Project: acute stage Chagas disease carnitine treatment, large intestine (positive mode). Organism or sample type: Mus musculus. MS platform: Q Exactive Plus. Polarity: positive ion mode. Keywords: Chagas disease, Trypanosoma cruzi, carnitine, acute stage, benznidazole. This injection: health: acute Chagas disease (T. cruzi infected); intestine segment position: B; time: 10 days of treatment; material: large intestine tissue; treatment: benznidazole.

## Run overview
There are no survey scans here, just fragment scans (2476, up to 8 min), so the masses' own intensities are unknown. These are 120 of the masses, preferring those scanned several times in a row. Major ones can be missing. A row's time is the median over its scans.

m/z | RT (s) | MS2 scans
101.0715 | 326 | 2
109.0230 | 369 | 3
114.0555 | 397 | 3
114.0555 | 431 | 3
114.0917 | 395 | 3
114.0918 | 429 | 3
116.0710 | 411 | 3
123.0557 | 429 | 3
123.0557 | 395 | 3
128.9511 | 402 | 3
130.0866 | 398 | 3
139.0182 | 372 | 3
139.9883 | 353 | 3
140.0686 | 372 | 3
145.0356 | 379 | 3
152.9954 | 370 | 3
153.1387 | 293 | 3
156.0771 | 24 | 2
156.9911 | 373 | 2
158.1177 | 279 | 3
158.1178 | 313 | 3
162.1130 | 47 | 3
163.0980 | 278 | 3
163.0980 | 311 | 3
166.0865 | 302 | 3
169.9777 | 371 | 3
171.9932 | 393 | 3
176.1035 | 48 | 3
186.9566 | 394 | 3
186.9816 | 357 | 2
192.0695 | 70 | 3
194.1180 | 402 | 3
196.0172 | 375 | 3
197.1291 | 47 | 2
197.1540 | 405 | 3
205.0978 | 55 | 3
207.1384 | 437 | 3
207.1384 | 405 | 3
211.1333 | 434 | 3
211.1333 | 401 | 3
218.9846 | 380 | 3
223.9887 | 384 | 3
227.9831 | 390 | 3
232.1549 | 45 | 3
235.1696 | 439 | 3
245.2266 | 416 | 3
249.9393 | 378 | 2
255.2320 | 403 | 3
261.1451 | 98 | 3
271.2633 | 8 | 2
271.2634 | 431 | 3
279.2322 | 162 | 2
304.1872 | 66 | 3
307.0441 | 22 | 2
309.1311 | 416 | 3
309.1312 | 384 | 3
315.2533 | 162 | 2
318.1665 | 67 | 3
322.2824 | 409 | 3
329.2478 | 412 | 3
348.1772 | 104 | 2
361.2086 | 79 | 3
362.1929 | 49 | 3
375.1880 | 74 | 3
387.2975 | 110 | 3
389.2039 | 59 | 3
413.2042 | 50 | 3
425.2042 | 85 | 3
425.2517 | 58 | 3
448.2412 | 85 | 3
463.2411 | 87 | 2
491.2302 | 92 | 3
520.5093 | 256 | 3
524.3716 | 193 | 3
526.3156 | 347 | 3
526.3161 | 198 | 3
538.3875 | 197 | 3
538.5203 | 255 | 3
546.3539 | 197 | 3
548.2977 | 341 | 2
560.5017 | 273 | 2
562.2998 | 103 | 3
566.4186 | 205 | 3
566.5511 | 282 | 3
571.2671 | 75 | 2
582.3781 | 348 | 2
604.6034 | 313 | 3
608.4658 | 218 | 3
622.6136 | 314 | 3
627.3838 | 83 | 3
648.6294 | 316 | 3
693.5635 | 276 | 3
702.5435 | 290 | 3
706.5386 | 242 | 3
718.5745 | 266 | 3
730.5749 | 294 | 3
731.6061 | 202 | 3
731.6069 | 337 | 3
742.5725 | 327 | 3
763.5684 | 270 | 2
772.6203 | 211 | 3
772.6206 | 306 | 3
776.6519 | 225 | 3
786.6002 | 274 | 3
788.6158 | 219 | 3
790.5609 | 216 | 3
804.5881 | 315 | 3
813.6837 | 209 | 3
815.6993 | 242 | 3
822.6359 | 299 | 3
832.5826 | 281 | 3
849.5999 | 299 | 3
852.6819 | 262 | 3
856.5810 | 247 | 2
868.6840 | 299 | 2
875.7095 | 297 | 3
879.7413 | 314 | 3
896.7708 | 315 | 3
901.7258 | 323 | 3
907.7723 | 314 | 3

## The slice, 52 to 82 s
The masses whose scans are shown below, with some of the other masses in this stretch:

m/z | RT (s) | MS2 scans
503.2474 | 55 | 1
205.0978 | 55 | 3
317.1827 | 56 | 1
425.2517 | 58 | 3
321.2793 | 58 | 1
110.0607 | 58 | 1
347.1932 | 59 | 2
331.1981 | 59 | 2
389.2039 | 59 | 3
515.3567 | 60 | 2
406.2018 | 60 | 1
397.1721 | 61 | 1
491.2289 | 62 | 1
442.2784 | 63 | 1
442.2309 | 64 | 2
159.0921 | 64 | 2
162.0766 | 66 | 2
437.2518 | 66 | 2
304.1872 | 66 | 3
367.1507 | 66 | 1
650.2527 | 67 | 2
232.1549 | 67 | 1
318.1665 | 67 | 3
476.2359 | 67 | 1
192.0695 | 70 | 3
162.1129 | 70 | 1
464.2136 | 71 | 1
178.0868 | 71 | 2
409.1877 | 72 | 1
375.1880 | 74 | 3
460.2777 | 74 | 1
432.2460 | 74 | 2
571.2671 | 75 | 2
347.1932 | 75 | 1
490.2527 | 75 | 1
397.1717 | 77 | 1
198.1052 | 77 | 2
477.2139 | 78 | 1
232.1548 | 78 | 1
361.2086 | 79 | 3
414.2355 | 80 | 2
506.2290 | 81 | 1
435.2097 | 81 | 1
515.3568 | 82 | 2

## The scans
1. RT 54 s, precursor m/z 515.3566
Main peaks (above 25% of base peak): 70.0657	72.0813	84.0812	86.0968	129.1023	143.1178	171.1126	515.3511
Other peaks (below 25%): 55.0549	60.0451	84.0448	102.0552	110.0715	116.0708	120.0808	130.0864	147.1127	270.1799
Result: Likely formula C24H46N6O6 ([M+H]+, ion C24H47N6O6+). Confidence 0.95. Class: Polypeptides.
Assigned peaks: 55.0549: C4H7+; 60.0451: C2H6NO+; 70.0657: C4H8N+; 72.0813: C4H10N+; 84.0448: C4H6NO+; 84.0812: C5H10N+; 86.0968: C5H12N+; 102.0552: C4H8NO2+; 110.0715: C5H8N3+; 116.0708: C5H10NO2+; 120.0808: C8H10N+; 129.1023: C6H13N2O+; 130.0864: C6H12NO2+; 143.1178: C7H15N2O+; 147.1127: C6H15N2O2+; 171.1126: C8H15N2O2+; 270.1799: C11H22N6O2+•; 515.3511: precursor
Possible structures for C24H46N6O6 [M+H]+ (probability): CC(N)C(=O)NC(C(=O)NC(C(=O)NC(C(=O)NC(CCCCN)C(=O)O)C(C)C)C(C)C)C(C)C (in silico) 18%; not listed 82%

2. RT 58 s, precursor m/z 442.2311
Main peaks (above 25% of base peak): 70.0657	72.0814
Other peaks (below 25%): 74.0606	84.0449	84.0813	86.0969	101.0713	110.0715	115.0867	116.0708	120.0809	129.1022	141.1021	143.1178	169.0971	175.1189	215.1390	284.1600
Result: Likely formula C19H31N5O7 ([M+H]+, ion C19H32N5O7+). Confidence 0.94. Class: Polypeptides.
Assigned peaks: 70.0657: C4H8N+; 72.0814: C4H10N+; 74.0606: C3H8NO+; 84.0449: C4H6NO+; 84.0813: C5H10N+; 86.0969: C5H12N+; 101.0713: C4H9N2O+; 110.0715: C5H8N3+; 115.0867: C5H11N2O+; 116.0708: C5H10NO2+; 120.0809: C8H10N+; 129.1022: C6H13N2O+; 141.1021: C7H13N2O+; 143.1178: C7H15N2O+; 169.0971: C8H13N2O2+; 175.1189: C6H15N4O2+; 215.1390: C10H19N2O3+; 284.1600: C13H22N3O4+

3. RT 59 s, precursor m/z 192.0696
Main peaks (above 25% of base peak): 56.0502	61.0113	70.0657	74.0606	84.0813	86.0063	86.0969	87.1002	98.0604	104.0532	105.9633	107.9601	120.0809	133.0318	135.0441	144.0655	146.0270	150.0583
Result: C7H13NO3S, seen as [M+H]+; assigned to N-acetyl-dl-methionine, CSCCC(NC(C)=O)C(=O)O. Confidence 0.93. Class: Carboxylic acids and derivatives.
Assigned peaks: 56.0502: C3H6N+; 61.0113: C2H5S+; 70.0657: C4H8N+; 74.0606: C3H8NO+; 84.0813: C5H10N+; 86.0063: C3H4NS+; 86.0969: C5H12N+; 98.0604: C5H8NO+ (C2H6O2S lost); 104.0532: C4H10NS+ (C3H4O3 lost); 133.0318: C5H9O2S+ (*C(CCSC)C(=O)O); 144.0655: C6H10NO3+ (CH4S lost); 146.0270: C5H8NO2S+ (C2H6O lost); 150.0583: C5H12NO2S+ (C2H2O lost)
Possible structures for C7H13NO3S [M+H]+ (probability): N-acetyl-dl-methionine, CSCCC(NC(C)=O)C(=O)O 93%; not listed 7%

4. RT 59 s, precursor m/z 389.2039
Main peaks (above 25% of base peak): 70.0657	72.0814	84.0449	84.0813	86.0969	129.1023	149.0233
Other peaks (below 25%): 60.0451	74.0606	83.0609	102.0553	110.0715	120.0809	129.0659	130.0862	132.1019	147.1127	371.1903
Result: Likely formula C16H28N4O7 ([M+H]+, ion C16H29N4O7+). Confidence 0.96.
Assigned peaks: 60.0451: C2H6NO+; 70.0657: C4H8N+; 72.0814: C4H10N+; 74.0606: C3H8NO+; 83.0609: C4H7N2+; 84.0449: C4H6NO+; 84.0813: C5H10N+; 86.0969: C5H12N+; 102.0553: C4H8NO2+; 110.0715: C5H8N3+; 120.0809: C8H10N+; 129.0659: C5H9N2O2+; 129.1023: C6H13N2O+; 130.0862: C6H12NO2+; 132.1019: C6H14NO2+; 147.1127: C6H15N2O2+; 149.0233: C8H5O3+
Possible structures for C16H28N4O7 [M+H]+ (probability): Gln-Glu-Ile, CCC(C)C(NC(=O)C(CCC(=O)O)NC(=O)C(N)CCC(N)=O)C(=O)O 6%; Glu-Gln-Ile, CCC(C)C(NC(=O)C(CCC(N)=O)NC(=O)C(N)CCC(=O)O)C(=O)O 4%; not listed 90%

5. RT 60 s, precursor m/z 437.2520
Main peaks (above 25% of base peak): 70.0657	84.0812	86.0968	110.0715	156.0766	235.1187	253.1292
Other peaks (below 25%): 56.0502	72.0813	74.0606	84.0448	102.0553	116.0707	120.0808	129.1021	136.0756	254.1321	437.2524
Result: Likely formula C20H32N6O5 ([M+H]+, ion C20H33N6O5+). Confidence 0.96. Class: Polypeptides.
Assigned peaks: 56.0502: C3H6N+; 70.0657: C4H8N+; 72.0813: C4H10N+; 74.0606: C3H8NO+; 84.0448: C4H6NO+; 84.0812: C5H10N+; 86.0968: C5H12N+; 102.0553: C4H8NO2+; 110.0715: C5H8N3+; 116.0707: C5H10NO2+; 120.0808: C8H10N+; 129.1021: C6H13N2O+; 136.0756: C8H10NO+; 156.0766: C6H10N3O2+; 235.1187: C11H15N4O2+; 253.1292: C11H17N4O3+; 437.2524: precursor
Possible structures for C20H32N6O5 [M+H]+ (probability): CCC(C)C(NC(=O)C(C)N)C(=O)N1CCCC1C(=O)NC(Cc1cnc[nH]1)C(=O)O (in silico) 8%; CC(C)CC(NC(=O)C(C)N)C(=O)N1CCCC1C(=O)NC(Cc1cnc[nH]1)C(=O)O (in silico) 7%; not listed 85%

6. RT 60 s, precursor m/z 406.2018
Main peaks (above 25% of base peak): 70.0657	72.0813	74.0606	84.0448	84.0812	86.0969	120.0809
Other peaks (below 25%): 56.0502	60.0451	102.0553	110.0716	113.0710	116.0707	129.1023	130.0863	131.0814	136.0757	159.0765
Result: Small ions: 159.0765 C6H11N2O3+, 131.0814 C5H11N2O2+, 120.0809 C8H10N+, 116.0707 C5H10NO2+, 113.0710 C5H9N2O+, 110.0716 C5H8N3+, 102.0553 C4H8NO2+, 86.0969 C5H12N+, 84.0812 C5H10N+, 84.0448 C4H6NO+, 74.0606 C3H8NO+, 72.0813 C4H10N+, 70.0657 C4H8N+, 60.0451 C2H6NO+, 56.0502 C3H6N+. Commonly read as 120.0809 (phenylalanine immonium), 110.0716 (histidine immonium), 86.0969 (leucine or isoleucine immonium), though other structures fit. Formula candidates: C17H32N3O6S+ 0.09.

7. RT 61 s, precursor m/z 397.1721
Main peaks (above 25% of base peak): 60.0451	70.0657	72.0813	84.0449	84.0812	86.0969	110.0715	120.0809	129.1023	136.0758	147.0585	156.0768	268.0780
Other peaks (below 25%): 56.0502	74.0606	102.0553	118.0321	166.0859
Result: Likely formula C17H24N4O7 ([M+H]+, ion C17H25N4O7+). Confidence 0.95. Class: Polypeptides.
Assigned peaks: 56.0502: C3H6N+; 60.0451: C2H6NO+; 70.0657: C4H8N+; 72.0813: C4H10N+; 74.0606: C3H8NO+; 84.0449: C4H6NO+; 84.0812: C5H10N+; 86.0969: C5H12N+; 102.0553: C4H8NO2+; 110.0715: C5H8N3+; 120.0809: C8H10N+; 129.1023: C6H13N2O+; 136.0758: C8H10NO+; 156.0768: C6H10N3O2+; 166.0859: C9H12NO2+
Possible structures for C17H24N4O7 [M+H]+ (probability): NC(CO)C(=O)NC(CO)C(=O)NCC(=O)NC(Cc1ccccc1)C(=O)O (in silico) 17%; NCC(=O)NC(CO)C(=O)NC(CO)C(=O)NC(Cc1ccccc1)C(=O)O 8%; not listed 75%

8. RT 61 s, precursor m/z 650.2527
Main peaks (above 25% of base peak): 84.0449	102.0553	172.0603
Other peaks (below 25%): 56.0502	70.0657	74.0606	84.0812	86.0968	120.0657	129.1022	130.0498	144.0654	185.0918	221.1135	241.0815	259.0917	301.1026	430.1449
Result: Likely formula C25H39N5O15 ([M+H]+, ion C25H40N5O15+). Confidence 0.97. Class: Polypeptides.
Assigned peaks: 56.0502: C3H6N+; 70.0657: C4H8N+; 74.0606: C3H8NO+; 84.0449: C4H6NO+; 84.0812: C5H10N+; 86.0968: C5H12N+; 102.0553: C4H8NO2+; 120.0657: C4H10NO3+; 129.1022: C6H13N2O+; 130.0498: C5H8NO3+; 144.0654: C6H10NO3+; 172.0603: C7H10NO4+; 185.0918: C8H13N2O3+; 221.1135: C8H17N2O5+
Possible structures for C25H39N5O15 [M+H]+ (probability): CC(=O)NC(CCC(=O)O)C(=O)NC(CCC(=O)O)C(=O)NC(CCC(=O)O)C(=O)NC(C(=O)NC(C(=O)O)C(C)O)C(C)O (in silico) 19%; not listed 81%

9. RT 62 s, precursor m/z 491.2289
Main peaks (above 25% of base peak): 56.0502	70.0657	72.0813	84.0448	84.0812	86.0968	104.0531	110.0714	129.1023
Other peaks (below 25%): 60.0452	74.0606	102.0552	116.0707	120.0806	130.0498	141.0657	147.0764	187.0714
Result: Small ions: 147.0764 C5H11N2O3+, 141.0657 C6H9N2O2+, 130.0498 C5H8NO3+, 120.0806 C8H10N+, 116.0707 C5H10NO2+, 110.0714 C5H8N3+, 102.0552 C4H8NO2+, 86.0968 C5H12N+, 84.0812 C5H10N+, 84.0448 C4H6NO+, 74.0606 C3H8NO+, 72.0813 C4H10N+, 70.0657 C4H8N+, 60.0452 C2H6NO+, 56.0502 C3H6N+. Commonly read as 110.0714 (histidine immonium), 86.0968 (leucine or isoleucine immonium), 84.0812 (lysine or pipecolate immonium), though other structures fit. Formula candidates: C27H31N4O5+ 0.09.

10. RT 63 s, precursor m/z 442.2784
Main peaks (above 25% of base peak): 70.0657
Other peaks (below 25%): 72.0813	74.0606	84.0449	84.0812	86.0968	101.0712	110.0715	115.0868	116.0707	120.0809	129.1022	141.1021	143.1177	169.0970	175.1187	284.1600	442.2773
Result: Likely formula C19H35N7O5 ([M+H]+, ion C19H36N7O5+). Confidence 0.94. Class: Polypeptides.
Assigned peaks: 70.0657: C4H8N+; 72.0813: C4H10N+; 74.0606: C3H8NO+; 84.0449: C4H6NO+; 84.0812: C5H10N+; 86.0968: C5H12N+; 101.0712: C4H9N2O+; 110.0715: C5H8N3+; 115.0868: C5H11N2O+; 116.0707: C5H10NO2+; 120.0809: C8H10N+; 129.1022: C6H13N2O+; 141.1021: C7H13N2O+; 143.1177: C7H15N2O+; 169.0970: C8H13N2O2+; 175.1187: C6H15N4O2+; 442.2773: precursor

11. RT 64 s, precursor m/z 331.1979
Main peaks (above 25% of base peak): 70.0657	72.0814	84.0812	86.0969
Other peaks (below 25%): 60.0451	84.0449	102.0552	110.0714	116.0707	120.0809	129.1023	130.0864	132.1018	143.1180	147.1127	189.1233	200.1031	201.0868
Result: Likely formula C14H26N4O5 ([M+H]+, ion C14H27N4O5+). Confidence 0.95.
Assigned peaks: 60.0451: C2H6NO+; 70.0657: C4H8N+; 72.0814: C4H10N+; 84.0449: C4H6NO+; 84.0812: C5H10N+; 86.0969: C5H12N+; 102.0552: C4H8NO2+; 110.0714: C5H8N3+; 116.0707: C5H10NO2+; 120.0809: C8H10N+; 129.1023: C6H13N2O+; 130.0864: C6H12NO2+; 132.1018: C6H14NO2+; 143.1180: C7H15N2O+; 147.1127: C6H15N2O2+; 189.1233: C8H17N2O3+; 200.1031: C8H14N3O3+; 201.0868: C8H13N2O4+
Possible structures for C14H26N4O5 [M+H]+ (probability): Leu-Gln-Ala, CC(C)CC(N)C(=O)NC(CCC(N)=O)C(=O)NC(C)C(=O)O 16%; Ile-Gln-Ala, CCC(C)C(N)C(=O)NC(CCC(N)=O)C(=O)NC(C)C(=O)O 6%; not listed 78%

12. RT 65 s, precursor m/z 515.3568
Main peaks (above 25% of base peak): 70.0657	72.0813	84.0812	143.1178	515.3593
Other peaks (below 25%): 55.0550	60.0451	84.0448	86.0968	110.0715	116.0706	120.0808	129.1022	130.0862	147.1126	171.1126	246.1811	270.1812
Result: Likely formula C24H46N6O6 ([M+H]+, ion C24H47N6O6+). Confidence 0.97. Class: Polypeptides.
Assigned peaks: 55.0550: C4H7+; 60.0451: C2H6NO+; 70.0657: C4H8N+; 72.0813: C4H10N+; 84.0448: C4H6NO+; 84.0812: C5H10N+; 86.0968: C5H12N+; 110.0715: C5H8N3+; 116.0706: C5H10NO2+; 120.0808: C8H10N+; 129.1022: C6H13N2O+; 130.0862: C6H12NO2+; 143.1178: C7H15N2O+; 147.1126: C6H15N2O2+; 171.1126: C8H15N2O2+; 246.1811: C11H24N3O3+; 270.1812: C13H24N3O3+; 515.3593: precursor
Possible structures for C24H46N6O6 [M+H]+ (probability): CC(N)C(=O)NC(C(=O)NC(C(=O)NC(C(=O)NC(CCCCN)C(=O)O)C(C)C)C(C)C)C(C)C (in silico) 18%; not listed 82%

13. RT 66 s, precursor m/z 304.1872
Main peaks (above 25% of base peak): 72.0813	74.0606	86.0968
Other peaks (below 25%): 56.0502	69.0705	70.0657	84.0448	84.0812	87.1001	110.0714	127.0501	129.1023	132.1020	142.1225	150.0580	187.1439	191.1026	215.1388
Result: Likely formula C13H25N3O5 ([M+H]+, ion C13H26N3O5+). Confidence 0.96. Class: Polypeptides.
Assigned peaks: 56.0502: C3H6N+; 69.0705: C5H9+; 70.0657: C4H8N+; 72.0813: C4H10N+; 74.0606: C3H8NO+; 84.0448: C4H6NO+; 84.0812: C5H10N+; 86.0968: C5H12N+; 110.0714: C5H8N3+; 127.0501: C5H7N2O2+; 129.1023: C6H13N2O+; 132.1020: C6H14NO2+; 142.1225: C8H16NO+; 187.1439: C9H19N2O2+; 191.1026: C7H15N2O4+; 215.1388: C10H19N2O3+ (C3H7NO2 lost)
Possible structures for C13H25N3O5 [M+H]+ (probability): Ile-Thr-Ala, CCC(C)C(N)C(=O)NC(C(=O)NC(C)C(=O)O)C(C)O 45%; Leu-Thr-Ala, CC(C)CC(N)C(=O)NC(C(=O)NC(C)C(=O)O)C(C)O 6%; not listed 49%

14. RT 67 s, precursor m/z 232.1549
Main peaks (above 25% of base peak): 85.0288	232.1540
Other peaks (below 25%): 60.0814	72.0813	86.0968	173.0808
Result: C11H21NO4, seen as [M+H]+: CAR 4:0. Compound class: acylcarnitine.
Assigned peaks: 60.0814: C3H10N+; 85.0288: C4H5O2+; 173.0808: C8H13O4+ (C3H9N lost); 232.1540: precursor

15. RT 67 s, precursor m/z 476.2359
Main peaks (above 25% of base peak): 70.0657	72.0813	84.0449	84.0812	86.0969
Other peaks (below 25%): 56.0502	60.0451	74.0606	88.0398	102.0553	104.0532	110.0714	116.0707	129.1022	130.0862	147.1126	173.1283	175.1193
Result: Likely formula C19H33N5O9 ([M+H]+, ion C19H34N5O9+). Confidence 0.87.
Assigned peaks: 56.0502: C3H6N+; 60.0451: C2H6NO+; 70.0657: C4H8N+; 72.0813: C4H10N+; 74.0606: C3H8NO+; 84.0449: C4H6NO+; 84.0812: C5H10N+; 86.0969: C5H12N+; 88.0398: C3H6NO2+; 102.0553: C4H8NO2+; 110.0714: C5H8N3+; 116.0707: C5H10NO2+; 129.1022: C6H13N2O+; 130.0862: C6H12NO2+; 147.1126: C6H15N2O2+; 173.1283: C8H17N2O2+; 175.1193: C6H15N4O2+

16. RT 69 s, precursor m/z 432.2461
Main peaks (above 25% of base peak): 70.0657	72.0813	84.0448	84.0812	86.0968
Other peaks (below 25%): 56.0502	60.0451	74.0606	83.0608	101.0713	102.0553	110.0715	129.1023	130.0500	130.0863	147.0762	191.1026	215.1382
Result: Likely formula C18H33N5O7 ([M+H]+, ion C18H34N5O7+). Confidence 0.95.
Assigned peaks: 56.0502: C3H6N+; 60.0451: C2H6NO+; 70.0657: C4H8N+; 72.0813: C4H10N+; 74.0606: C3H8NO+; 83.0608: C4H7N2+; 84.0448: C4H6NO+; 84.0812: C5H10N+; 86.0968: C5H12N+; 101.0713: C4H9N2O+; 102.0553: C4H8NO2+; 110.0715: C5H8N3+; 129.1023: C6H13N2O+; 130.0500: C5H8NO3+; 130.0863: C6H12NO2+; 147.0762: C5H11N2O3+; 191.1026: C7H15N2O4+
Possible structures for C18H33N5O7 [M+H]+ (probability): CC(C)CC(NC(=O)C(N)CCC(N)=O)C(=O)NC(C)C(=O)NC(C(=O)O)C(C)O (in silico) 14%; CCC(C)C(NC(=O)C(N)CCC(N)=O)C(=O)NC(C)C(=O)NC(C(=O)O)C(C)O (in silico) 4%; not listed 82%

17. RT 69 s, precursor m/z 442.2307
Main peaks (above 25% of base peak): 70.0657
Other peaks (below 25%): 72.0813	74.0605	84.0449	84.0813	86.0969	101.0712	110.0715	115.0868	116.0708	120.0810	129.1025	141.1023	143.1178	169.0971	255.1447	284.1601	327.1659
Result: Likely formula C19H31N5O7 ([M+H]+, ion C19H32N5O7+). Confidence 0.94. Class: Polypeptides.
Assigned peaks: 70.0657: C4H8N+; 72.0813: C4H10N+; 74.0605: C3H8NO+; 84.0449: C4H6NO+; 84.0813: C5H10N+; 86.0969: C5H12N+; 101.0712: C4H9N2O+; 110.0715: C5H8N3+; 115.0868: C5H11N2O+; 116.0708: C5H10NO2+; 120.0810: C8H10N+; 129.1025: C6H13N2O+; 141.1023: C7H13N2O+; 143.1178: C7H15N2O+; 169.0971: C8H13N2O2+; 284.1601: C13H22N3O4+; 327.1659: C14H23N4O5+

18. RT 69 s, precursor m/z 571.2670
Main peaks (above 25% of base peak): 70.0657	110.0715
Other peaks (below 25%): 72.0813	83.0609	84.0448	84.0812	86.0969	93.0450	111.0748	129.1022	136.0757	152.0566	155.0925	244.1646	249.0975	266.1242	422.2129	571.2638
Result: [M+H]+ of C23H38N8O7S; a weak lead is CSCCC(NC(=O)C(NC(=O)CNC(=O)C(CCC(N)=O)NC(=O)C(N)Cc1cnc[nH]1)C(C)C)C(=O)O or something close to it. Confidence 0.62. Class: Polypeptides.
Assigned peaks: 70.0657: C4H8N+; 72.0813: C4H10N+; 83.0609: C4H7N2+; 84.0448: C4H6NO+; 84.0812: C5H10N+; 86.0969: C5H12N+; 93.0450: C5H5N2+; 110.0715: C5H8N3+; 129.1022: C6H13N2O+; 136.0757: C8H10NO+; 155.0925: C6H11N4O+; 249.0975: C10H17O7+; 571.2638: precursor

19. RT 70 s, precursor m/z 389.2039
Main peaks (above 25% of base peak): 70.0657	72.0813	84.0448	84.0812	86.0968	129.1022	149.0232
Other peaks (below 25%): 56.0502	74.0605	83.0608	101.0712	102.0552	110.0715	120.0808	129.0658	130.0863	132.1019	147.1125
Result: Likely formula C16H28N4O7 ([M+H]+, ion C16H29N4O7+). Confidence 0.96.
Assigned peaks: 56.0502: C3H6N+; 70.0657: C4H8N+; 72.0813: C4H10N+; 74.0605: C3H8NO+; 83.0608: C4H7N2+; 84.0448: C4H6NO+; 84.0812: C5H10N+; 86.0968: C5H12N+; 101.0712: C4H9N2O+; 102.0552: C4H8NO2+; 110.0715: C5H8N3+; 120.0808: C8H10N+; 129.0658: C5H9N2O2+; 129.1022: C6H13N2O+; 130.0863: C6H12NO2+; 132.1019: C6H14NO2+; 147.1125: C6H15N2O2+; 149.0232: C8H5O3+
Possible structures for C16H28N4O7 [M+H]+ (probability): Gln-Glu-Ile, CCC(C)C(NC(=O)C(CCC(=O)O)NC(=O)C(N)CCC(N)=O)C(=O)O 6%; Glu-Gln-Ile, CCC(C)C(NC(=O)C(CCC(N)=O)NC(=O)C(N)CCC(=O)O)C(=O)O 4%; not listed 90%

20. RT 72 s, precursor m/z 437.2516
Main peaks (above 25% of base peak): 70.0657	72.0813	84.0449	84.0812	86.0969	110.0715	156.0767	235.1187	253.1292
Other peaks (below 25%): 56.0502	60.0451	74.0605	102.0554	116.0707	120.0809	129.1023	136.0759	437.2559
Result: Likely formula C20H32N6O5 ([M+H]+, ion C20H33N6O5+). Confidence 0.94. Class: Polypeptides.
Assigned peaks: 56.0502: C3H6N+; 60.0451: C2H6NO+; 70.0657: C4H8N+; 72.0813: C4H10N+; 74.0605: C3H8NO+; 84.0449: C4H6NO+; 84.0812: C5H10N+; 86.0969: C5H12N+; 102.0554: C4H8NO2+; 110.0715: C5H8N3+; 116.0707: C5H10NO2+; 120.0809: C8H10N+; 129.1023: C6H13N2O+; 136.0759: C8H10NO+; 156.0767: C6H10N3O2+; 235.1187: C11H15N4O2+; 253.1292: C11H17N4O3+; 437.2559: precursor
Possible structures for C20H32N6O5 [M+H]+ (probability): CCC(C)C(NC(=O)C(C)N)C(=O)N1CCCC1C(=O)NC(Cc1cnc[nH]1)C(=O)O (in silico) 8%; CC(C)CC(NC(=O)C(C)N)C(=O)N1CCCC1C(=O)NC(Cc1cnc[nH]1)C(=O)O (in silico) 7%; not listed 85%

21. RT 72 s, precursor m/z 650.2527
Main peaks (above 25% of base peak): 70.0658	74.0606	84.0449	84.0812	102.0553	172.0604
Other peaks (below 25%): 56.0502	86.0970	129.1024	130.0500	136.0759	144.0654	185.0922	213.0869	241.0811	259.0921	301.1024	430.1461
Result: Likely formula C25H39N5O15 ([M+H]+, ion C25H40N5O15+). Confidence 0.96. Class: Polypeptides.
Assigned peaks: 56.0502: C3H6N+; 70.0658: C4H8N+; 74.0606: C3H8NO+; 84.0449: C4H6NO+; 84.0812: C5H10N+; 86.0970: C5H12N+; 102.0553: C4H8NO2+; 129.1024: C6H13N2O+; 130.0500: C5H8NO3+; 136.0759: C8H10NO+; 144.0654: C6H10NO3+; 172.0604: C7H10NO4+; 185.0922: C8H13N2O3+; 213.0869: C9H13N2O4+; 241.0811: C8H11N5O4+•; 430.1461: C17H24N3O10+
Possible structures for C25H39N5O15 [M+H]+ (probability): CC(=O)NC(CCC(=O)O)C(=O)NC(CCC(=O)O)C(=O)NC(CCC(=O)O)C(=O)NC(C(=O)NC(C(=O)O)C(C)O)C(C)O (in silico) 19%; not listed 81%

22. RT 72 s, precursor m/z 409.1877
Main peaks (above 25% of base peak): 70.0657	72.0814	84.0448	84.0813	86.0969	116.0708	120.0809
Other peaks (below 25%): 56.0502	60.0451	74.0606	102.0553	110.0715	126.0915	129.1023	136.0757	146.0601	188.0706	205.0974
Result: Ion formula C22H25N4O4+; adduct and structure open. Confidence 0.91.
Assigned peaks: 56.0502: C3H6N+; 60.0451: C2H6NO+; 70.0657: C4H8N+; 72.0814: C4H10N+; 74.0606: C3H8NO+; 84.0448: C4H6NO+; 84.0813: C5H10N+; 86.0969: C5H12N+; 102.0553: C4H8NO2+; 110.0715: C5H8N3+; 116.0708: C5H10NO2+; 120.0809: C8H10N+; 126.0915: C7H12NO+; 129.1023: C6H13N2O+; 136.0757: C8H10NO+; 146.0601: C9H8NO+; 188.0706: C11H10NO2+; 205.0974: C11H13N2O2+
Possible structures for C22H24N4O4 [M+H]+ (probability): NCC(=O)NC(Cc1ccccc1)C(=O)NC(Cc1c[nH]c2ccccc12)C(=O)O 18%; NC(Cc1ccccc1)C(=O)NCC(=O)NC(Cc1c[nH]c2ccccc12)C(=O)O 9%; not listed 73%

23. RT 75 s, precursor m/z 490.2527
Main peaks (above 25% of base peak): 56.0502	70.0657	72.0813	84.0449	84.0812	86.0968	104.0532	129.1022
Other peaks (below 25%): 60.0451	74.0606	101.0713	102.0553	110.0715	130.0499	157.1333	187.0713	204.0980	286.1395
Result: Likely formula C20H35N5O9 ([M+H]+, ion C20H36N5O9+). Confidence 0.91.
Assigned peaks: 56.0502: C3H6N+; 60.0451: C2H6NO+; 70.0657: C4H8N+; 72.0813: C4H10N+; 74.0606: C3H8NO+; 84.0449: C4H6NO+; 84.0812: C5H10N+; 86.0968: C5H12N+; 101.0713: C4H9N2O+; 102.0553: C4H8NO2+; 110.0715: C5H8N3+; 129.1022: C6H13N2O+; 130.0499: C5H8NO3+; 157.1333: C8H17N2O+; 187.0713: C7H11N2O4+; 204.0980: C7H14N3O4+; 286.1395: C12H20N3O5+

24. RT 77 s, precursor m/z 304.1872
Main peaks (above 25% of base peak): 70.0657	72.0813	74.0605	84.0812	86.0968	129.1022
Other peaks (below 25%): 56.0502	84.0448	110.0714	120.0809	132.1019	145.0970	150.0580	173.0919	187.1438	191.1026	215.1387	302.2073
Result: Likely formula C13H25N3O5 ([M+H]+, ion C13H26N3O5+). Confidence 0.95.
Assigned peaks: 56.0502: C3H6N+; 70.0657: C4H8N+; 72.0813: C4H10N+; 74.0605: C3H8NO+; 84.0448: C4H6NO+; 84.0812: C5H10N+; 86.0968: C5H12N+; 110.0714: C5H8N3+; 120.0809: C8H10N+; 129.1022: C6H13N2O+; 132.1019: C6H14NO2+; 145.0970: C6H13N2O2+; 173.0919: C7H13N2O3+; 187.1438: C9H19N2O2+; 191.1026: C7H15N2O4+; 215.1387: C10H19N2O3+ (C3H7NO2 lost)

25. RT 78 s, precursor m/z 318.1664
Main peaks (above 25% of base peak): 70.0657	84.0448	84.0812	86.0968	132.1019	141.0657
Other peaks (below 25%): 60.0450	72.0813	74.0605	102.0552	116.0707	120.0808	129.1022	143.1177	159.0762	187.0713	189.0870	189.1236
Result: Likely formula C13H23N3O6 ([M+H]+, ion C13H24N3O6+). Confidence 0.89.
Assigned peaks: 60.0450: C2H6NO+; 70.0657: C4H8N+; 72.0813: C4H10N+; 74.0605: C3H8NO+; 84.0448: C4H6NO+; 84.0812: C5H10N+; 86.0968: C5H12N+; 102.0552: C4H8NO2+; 116.0707: C5H10NO2+; 120.0808: C8H10N+; 129.1022: C6H13N2O+; 132.1019: C6H14NO2+; 141.0657: C6H9N2O2+; 143.1177: C7H15N2O+; 159.0762: C6H11N2O3+; 187.0713: C7H11N2O4+; 189.0870: C7H13N2O4+; 189.1236: C8H17N2O3+

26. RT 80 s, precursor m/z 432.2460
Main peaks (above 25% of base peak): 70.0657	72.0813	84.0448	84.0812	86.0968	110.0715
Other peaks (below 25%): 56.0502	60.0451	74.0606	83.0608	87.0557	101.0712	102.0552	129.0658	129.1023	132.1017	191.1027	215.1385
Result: Likely formula C18H33N5O7 ([M+H]+, ion C18H34N5O7+). Confidence 0.95.
Assigned peaks: 56.0502: C3H6N+; 60.0451: C2H6NO+; 70.0657: C4H8N+; 72.0813: C4H10N+; 74.0606: C3H8NO+; 83.0608: C4H7N2+; 84.0448: C4H6NO+; 84.0812: C5H10N+; 86.0968: C5H12N+; 87.0557: C3H7N2O+; 101.0712: C4H9N2O+; 102.0552: C4H8NO2+; 110.0715: C5H8N3+; 129.0658: C5H9N2O2+; 129.1023: C6H13N2O+; 132.1017: C6H14NO2+; 191.1027: C7H15N2O4+
Possible structures for C18H33N5O7 [M+H]+ (probability): CC(C)CC(NC(=O)C(N)CCC(N)=O)C(=O)NC(C)C(=O)NC(C(=O)O)C(C)O (in silico) 14%; CCC(C)C(NC(=O)C(N)CCC(N)=O)C(=O)NC(C)C(=O)NC(C(=O)O)C(C)O (in silico) 4%; not listed 82%

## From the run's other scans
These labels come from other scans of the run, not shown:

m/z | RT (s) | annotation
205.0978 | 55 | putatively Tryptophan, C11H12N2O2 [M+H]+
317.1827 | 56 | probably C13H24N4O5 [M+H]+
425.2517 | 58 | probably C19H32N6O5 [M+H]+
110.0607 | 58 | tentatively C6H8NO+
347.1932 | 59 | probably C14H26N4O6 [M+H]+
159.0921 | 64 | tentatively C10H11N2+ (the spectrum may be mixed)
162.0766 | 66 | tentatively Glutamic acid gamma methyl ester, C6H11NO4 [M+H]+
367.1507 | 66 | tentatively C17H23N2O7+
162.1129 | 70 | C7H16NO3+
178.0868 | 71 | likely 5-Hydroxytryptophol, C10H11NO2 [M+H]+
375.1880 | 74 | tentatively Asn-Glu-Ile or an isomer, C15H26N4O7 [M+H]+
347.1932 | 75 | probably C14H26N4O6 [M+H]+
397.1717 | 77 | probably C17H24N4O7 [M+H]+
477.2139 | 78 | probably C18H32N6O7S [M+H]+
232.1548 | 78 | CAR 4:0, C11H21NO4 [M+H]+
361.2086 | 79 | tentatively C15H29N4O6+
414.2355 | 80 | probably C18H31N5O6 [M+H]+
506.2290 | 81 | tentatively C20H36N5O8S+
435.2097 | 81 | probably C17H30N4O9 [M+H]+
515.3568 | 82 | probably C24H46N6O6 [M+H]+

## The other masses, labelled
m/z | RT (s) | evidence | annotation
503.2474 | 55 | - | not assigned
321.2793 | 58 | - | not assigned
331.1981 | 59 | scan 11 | probably C14H26N4O5 [M+H]+
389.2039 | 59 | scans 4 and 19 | probably C16H28N4O7 [M+H]+
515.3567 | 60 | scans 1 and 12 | probably C24H46N6O6 [M+H]+
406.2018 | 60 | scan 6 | not assigned
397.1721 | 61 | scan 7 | probably C17H24N4O7 [M+H]+
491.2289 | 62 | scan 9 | not assigned
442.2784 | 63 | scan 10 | probably C19H35N7O5 [M+H]+
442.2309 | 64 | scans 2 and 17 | probably C19H31N5O7 [M+H]+
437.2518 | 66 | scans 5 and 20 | probably C20H32N6O5 [M+H]+
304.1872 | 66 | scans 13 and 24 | probably C13H25N3O5 [M+H]+
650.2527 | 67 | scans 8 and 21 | probably C25H39N5O15 [M+H]+
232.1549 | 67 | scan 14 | putatively CAR 4:0, C11H21NO4 [M+H]+
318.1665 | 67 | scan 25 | probably C13H23N3O6 [M+H]+
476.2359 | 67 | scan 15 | probably C19H33N5O9 [M+H]+
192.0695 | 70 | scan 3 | N-acetyl-dl-methionine, C7H13NO3S [M+H]+
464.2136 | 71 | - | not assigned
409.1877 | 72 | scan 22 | C22H25N4O4+
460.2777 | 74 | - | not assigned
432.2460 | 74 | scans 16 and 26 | probably C18H33N5O7 [M+H]+
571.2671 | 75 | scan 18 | tentatively CSCCC(NC(=O)C(NC(=O)CNC(=O)C(CCC(N)=O)NC(=O)C(N)Cc1cnc[nH]1)C(C)C)C(=O)O or an isomer, C23H38N8O7S [M+H]+
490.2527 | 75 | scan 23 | probably C20H35N5O9 [M+H]+
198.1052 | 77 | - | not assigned